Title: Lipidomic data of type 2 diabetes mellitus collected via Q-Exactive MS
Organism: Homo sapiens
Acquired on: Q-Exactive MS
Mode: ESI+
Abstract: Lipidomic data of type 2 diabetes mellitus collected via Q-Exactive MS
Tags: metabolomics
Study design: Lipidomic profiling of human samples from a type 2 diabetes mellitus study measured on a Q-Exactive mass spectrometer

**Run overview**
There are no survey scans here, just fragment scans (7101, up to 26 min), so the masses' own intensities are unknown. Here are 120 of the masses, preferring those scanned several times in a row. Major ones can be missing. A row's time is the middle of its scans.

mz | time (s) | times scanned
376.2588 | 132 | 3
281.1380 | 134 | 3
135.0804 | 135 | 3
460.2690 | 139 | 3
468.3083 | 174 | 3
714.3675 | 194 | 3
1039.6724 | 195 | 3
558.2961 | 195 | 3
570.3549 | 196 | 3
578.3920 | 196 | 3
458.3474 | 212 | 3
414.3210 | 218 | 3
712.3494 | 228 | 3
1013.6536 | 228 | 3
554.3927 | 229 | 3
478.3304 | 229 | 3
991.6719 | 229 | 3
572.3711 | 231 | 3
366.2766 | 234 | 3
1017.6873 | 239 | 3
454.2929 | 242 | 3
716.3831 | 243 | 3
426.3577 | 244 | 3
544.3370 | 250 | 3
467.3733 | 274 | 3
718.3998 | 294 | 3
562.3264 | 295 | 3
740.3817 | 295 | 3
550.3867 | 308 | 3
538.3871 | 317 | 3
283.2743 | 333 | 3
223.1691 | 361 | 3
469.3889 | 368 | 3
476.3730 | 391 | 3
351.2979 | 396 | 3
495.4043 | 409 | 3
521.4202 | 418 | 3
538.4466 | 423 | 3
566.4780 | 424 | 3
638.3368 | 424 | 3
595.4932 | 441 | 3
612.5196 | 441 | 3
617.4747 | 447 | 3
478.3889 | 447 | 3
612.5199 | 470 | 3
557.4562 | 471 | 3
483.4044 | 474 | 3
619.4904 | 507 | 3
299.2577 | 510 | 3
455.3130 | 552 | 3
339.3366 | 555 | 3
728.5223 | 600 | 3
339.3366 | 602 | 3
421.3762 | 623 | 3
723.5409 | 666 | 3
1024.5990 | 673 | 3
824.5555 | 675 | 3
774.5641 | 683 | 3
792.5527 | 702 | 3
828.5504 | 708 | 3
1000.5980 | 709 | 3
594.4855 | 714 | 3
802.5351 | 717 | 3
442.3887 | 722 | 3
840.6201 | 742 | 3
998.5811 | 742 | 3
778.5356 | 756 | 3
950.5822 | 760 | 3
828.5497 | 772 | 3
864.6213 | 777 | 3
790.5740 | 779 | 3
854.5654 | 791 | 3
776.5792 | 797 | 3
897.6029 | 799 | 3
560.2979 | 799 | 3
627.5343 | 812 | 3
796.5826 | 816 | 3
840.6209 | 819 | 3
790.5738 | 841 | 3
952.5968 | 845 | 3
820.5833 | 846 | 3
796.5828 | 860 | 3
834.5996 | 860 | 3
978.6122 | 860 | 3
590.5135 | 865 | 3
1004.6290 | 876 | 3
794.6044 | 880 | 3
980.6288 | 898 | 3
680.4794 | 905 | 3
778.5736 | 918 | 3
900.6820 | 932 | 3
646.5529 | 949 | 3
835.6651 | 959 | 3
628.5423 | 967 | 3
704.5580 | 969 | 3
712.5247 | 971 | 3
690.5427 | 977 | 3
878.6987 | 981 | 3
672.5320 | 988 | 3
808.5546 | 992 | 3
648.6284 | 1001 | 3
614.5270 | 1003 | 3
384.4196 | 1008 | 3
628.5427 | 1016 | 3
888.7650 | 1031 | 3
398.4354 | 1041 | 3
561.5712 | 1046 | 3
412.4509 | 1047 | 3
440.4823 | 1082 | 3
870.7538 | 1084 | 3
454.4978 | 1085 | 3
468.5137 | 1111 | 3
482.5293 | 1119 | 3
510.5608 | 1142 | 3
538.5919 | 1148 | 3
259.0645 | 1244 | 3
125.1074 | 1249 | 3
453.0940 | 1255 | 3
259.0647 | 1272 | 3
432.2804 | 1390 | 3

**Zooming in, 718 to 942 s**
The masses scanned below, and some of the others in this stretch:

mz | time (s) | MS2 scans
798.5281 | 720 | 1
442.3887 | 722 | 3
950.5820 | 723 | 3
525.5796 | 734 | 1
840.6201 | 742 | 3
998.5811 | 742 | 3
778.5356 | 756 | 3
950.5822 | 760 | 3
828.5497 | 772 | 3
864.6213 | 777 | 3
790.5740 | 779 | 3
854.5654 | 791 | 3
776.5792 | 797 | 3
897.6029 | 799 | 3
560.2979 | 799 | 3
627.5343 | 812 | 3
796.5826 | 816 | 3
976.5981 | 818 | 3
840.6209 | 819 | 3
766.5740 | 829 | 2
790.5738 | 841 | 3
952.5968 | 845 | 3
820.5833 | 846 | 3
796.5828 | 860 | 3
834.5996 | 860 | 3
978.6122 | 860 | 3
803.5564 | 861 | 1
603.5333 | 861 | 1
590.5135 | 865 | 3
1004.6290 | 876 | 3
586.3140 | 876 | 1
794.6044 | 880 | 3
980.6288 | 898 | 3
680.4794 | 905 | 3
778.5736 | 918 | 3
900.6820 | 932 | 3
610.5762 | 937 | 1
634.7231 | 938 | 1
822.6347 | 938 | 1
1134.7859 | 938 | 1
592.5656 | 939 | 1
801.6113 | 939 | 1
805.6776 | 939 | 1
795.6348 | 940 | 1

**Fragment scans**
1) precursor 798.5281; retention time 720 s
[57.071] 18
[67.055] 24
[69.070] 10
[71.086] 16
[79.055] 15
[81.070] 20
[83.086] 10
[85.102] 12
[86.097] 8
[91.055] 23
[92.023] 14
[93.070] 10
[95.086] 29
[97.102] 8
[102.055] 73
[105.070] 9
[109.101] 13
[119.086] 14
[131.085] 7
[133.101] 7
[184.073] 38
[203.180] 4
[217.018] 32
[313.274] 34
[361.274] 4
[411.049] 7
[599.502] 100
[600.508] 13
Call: Fragments with one fitting formula: 133.101 C10H13+, 131.085 C10H11+, 119.086 C9H11+, 109.101 C8H13+, 105.070 C8H9+, 102.055 C4H8NO2+, 97.102 C7H13+, 95.086 C7H11+, 93.070 C7H9+, 91.055 C7H7+, 86.097 C5H12N+, 85.102 C6H13+, 83.086 C6H11+, 81.070 C6H9+, 79.055 C6H7+, 71.086 C5H11+, 69.070 C5H9+, 67.055 C5H7+. Often a marker: 91.055 (benzyl or tropylium); isomers are possible. No formula scored well. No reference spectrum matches.

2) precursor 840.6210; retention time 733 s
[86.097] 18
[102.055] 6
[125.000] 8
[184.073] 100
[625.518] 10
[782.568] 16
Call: Fragments with one fitting formula: 102.055 C4H8NO2+, 86.097 C5H12N+. No formula scored well. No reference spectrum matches.

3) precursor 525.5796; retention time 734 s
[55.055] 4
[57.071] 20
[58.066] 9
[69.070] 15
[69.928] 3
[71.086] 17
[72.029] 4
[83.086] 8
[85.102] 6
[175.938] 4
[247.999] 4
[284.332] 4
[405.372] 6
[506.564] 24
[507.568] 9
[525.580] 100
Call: Ion C35H74NO+, likely [M+H]+ of C35H73NO; structure open. The selected precursor is its M+1 isotope peak. Confidence 0.75.

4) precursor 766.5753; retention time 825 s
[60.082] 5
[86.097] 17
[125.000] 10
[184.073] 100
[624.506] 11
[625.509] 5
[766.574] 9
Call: [M+H]+ of PC O-36:5, C44H80NO7P (rule-based lipid annotation). Only the total of carbons and double bonds is known.
Fragment ions: 766.574 precursor; 184.073 C5H15NO4P+; 125.000 C2H6O4P+; 86.097 C5H12N+; 60.082 C3H10N+

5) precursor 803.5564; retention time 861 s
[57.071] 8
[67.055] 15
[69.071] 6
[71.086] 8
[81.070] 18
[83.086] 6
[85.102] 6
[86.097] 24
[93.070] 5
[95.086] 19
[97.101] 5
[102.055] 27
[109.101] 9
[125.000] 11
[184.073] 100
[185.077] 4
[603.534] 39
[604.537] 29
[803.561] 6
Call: Fragments with one fitting formula: 109.101 C8H13+, 102.055 C4H8NO2+, 97.101 C7H13+, 95.086 C7H11+, 86.097 C5H12N+, 85.102 C6H13+, 83.086 C6H11+, 81.070 C6H9+, 71.086 C5H11+, 69.071 C5H9+, 67.055 C5H7+, 57.071 C4H9+. No formula scored well. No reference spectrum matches.

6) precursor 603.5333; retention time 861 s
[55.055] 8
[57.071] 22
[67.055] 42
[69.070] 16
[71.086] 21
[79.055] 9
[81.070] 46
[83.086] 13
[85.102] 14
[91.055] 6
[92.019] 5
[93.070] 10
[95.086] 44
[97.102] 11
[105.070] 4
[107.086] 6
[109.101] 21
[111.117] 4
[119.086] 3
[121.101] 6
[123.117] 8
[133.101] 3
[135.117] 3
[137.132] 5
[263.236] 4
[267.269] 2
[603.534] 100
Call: Ion C39H71O4+, likely [M+H-H2O]+ of C39H72O5; structure open. Confidence 0.93. Likely class: Glycerolipids.
Fragment ions: 603.534 precursor; 267.269 C18H35O+; 137.132 C10H17+; 135.117 C10H15+; 133.101 C10H13+; 123.117 C9H15+; 121.101 C9H13+; 119.086 C9H11+; 111.117 C8H15+; 109.101 C8H13+; 107.086 C8H11+; 105.070 C8H9+; 97.102 C7H13+; 95.086 C7H11+; 93.070 C7H9+; 91.055 C7H7+; 85.102 C6H13+; 83.086 C6H11+; 81.070 C6H9+; 79.055 C6H7+; 71.086 C5H11+; 69.070 C5H9+; 67.055 C5H7+; 57.071 C4H9+; 55.055 C4H7+

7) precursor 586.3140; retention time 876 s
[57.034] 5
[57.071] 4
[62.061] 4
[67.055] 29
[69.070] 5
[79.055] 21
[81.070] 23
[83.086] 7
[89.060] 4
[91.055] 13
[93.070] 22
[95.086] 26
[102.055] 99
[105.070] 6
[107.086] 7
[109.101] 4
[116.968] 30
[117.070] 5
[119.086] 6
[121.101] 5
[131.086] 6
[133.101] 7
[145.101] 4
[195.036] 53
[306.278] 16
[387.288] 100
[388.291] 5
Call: Fragments with one fitting formula: 133.101 C10H13+, 131.086 C10H11+, 121.101 C9H13+, 119.086 C9H11+, 107.086 C8H11+, 105.070 C8H9+, 102.055 C4H8NO2+, 95.086 C7H11+, 93.070 C7H9+, 91.055 C7H7+, 83.086 C6H11+, 81.070 C6H9+, 79.055 C6H7+, 67.055 C5H7+, 57.034 C3H5O+. No formula scored well. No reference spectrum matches.

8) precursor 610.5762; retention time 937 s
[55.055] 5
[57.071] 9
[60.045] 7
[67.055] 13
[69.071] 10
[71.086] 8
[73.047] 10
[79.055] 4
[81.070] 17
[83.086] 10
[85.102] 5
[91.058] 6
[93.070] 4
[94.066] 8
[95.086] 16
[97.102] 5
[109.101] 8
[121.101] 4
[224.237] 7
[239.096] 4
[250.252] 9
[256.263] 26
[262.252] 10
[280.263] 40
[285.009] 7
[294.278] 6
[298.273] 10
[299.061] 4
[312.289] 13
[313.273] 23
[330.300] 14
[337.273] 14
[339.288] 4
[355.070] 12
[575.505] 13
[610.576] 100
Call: Ion formula probably C38H76NO4+.

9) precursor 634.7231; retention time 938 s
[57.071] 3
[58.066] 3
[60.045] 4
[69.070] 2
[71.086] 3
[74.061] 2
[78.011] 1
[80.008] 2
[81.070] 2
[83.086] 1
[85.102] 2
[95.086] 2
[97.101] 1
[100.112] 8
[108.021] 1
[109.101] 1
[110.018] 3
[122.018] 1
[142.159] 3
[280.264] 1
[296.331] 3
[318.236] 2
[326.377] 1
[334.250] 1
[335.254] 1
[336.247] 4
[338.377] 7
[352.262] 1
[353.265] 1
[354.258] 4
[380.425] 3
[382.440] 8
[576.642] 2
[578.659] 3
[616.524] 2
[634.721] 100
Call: Tentatively dibutyl(dioctadecyl)azanium, CCCCCCCCCCCCCCCCCC[N+](CCCC)(CCCC)CCCCCCCCCCCCCCCCCC or a related isomer (C44H92N, [M]+).

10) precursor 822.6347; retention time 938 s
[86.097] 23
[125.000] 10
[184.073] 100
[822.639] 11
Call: Likely the lipid PC O-40:5 (C48H88NO7P, [M+H]+). Confidence 0.89.
Fragment ions: 822.639 precursor; 184.073 C5H15NO4P+; 125.000 C2H6O4P+; 86.097 C5H12N+

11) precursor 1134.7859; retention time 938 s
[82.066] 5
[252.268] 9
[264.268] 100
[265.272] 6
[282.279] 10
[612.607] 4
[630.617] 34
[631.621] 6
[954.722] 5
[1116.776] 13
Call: The ion is C60H112NO18+.

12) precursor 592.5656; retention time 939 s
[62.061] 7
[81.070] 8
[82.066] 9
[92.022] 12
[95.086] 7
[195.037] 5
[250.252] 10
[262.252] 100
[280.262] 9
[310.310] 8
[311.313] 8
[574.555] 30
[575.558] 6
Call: The ion is C38H74NO3+. This scan alone may not settle the call.

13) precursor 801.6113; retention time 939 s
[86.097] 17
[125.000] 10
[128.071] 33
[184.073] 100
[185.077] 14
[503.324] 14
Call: Ion formula probably C44H86N2O8P+. Another ion of the same compound would help confirm this. Confidence 0.78.
Fragment ions: 503.324 C25H48N2O6P+; 184.073 C5H15NO4P+; 128.071 C6H10NO2+; 125.000 C2H6O4P+; 86.097 C5H12N+

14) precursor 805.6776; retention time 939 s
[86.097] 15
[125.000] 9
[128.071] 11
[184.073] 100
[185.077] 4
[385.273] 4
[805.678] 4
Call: Ion formula probably C45H94N2O7P+. Confidence 0.74.
Fragment ions: 805.678 precursor; 385.273 C18H42O6P+; 184.073 C5H15NO4P+; 128.071 C6H10NO2+; 125.000 C2H6O4P+; 86.097 C5H12N+

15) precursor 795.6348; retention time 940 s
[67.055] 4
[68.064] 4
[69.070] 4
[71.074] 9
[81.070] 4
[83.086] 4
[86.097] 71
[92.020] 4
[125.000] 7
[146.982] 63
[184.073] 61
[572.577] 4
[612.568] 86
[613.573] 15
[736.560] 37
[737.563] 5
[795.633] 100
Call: The ion is C44H89N2NaO6P+. Confidence 0.94.
Fragment ions: 795.633 precursor; 146.982 C2H5NaO4P+; 86.097 C5H12N+; 83.086 C6H11+; 81.070 C6H9+; 69.070 C5H9+; 67.055 C5H7+

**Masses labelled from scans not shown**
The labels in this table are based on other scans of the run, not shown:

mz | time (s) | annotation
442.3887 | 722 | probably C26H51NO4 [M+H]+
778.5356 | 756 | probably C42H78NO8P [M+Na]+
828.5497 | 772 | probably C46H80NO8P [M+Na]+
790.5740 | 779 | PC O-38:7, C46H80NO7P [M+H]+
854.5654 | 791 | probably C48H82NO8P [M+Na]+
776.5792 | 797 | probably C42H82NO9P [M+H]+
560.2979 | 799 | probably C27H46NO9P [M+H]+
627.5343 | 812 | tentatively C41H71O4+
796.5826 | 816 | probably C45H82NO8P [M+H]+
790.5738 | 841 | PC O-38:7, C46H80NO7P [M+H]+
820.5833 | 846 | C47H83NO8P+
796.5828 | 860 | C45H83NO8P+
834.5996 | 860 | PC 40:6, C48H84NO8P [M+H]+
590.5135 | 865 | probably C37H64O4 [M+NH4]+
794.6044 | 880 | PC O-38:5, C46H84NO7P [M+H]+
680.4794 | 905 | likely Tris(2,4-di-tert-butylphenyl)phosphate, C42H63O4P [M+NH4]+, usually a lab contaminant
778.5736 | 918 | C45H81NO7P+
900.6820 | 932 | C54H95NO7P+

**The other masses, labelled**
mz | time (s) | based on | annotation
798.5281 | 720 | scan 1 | unknown
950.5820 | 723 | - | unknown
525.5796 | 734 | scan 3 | perhaps an isotope peak of C35H74NO+
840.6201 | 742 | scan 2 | unknown
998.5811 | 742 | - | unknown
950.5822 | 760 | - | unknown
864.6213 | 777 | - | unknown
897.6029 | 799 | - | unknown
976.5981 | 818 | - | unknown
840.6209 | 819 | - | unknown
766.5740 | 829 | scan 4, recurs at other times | PC O-36:5, C44H80NO7P [M+H]+ (perhaps background, or a peak's tail)
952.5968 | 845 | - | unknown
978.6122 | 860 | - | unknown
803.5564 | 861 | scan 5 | unknown
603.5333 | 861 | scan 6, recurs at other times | probably C39H72O5 [M+H-H2O]+ (perhaps background, or a peak's tail)
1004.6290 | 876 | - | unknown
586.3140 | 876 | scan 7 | unknown
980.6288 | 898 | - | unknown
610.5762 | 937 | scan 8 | tentatively C38H76NO4+
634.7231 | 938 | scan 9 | tentatively dibutyl(dioctadecyl)azanium or an isomer, C44H92N [M]+
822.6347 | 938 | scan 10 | likely PC O-40:5, C48H88NO7P [M+H]+
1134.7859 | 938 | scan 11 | probably C60H112NO18+
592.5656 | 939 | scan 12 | probably C38H74NO3+
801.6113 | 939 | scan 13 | tentatively C44H86N2O8P+
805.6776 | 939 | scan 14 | tentatively C45H94N2O7P+
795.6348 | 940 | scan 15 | C44H89N2NaO6P+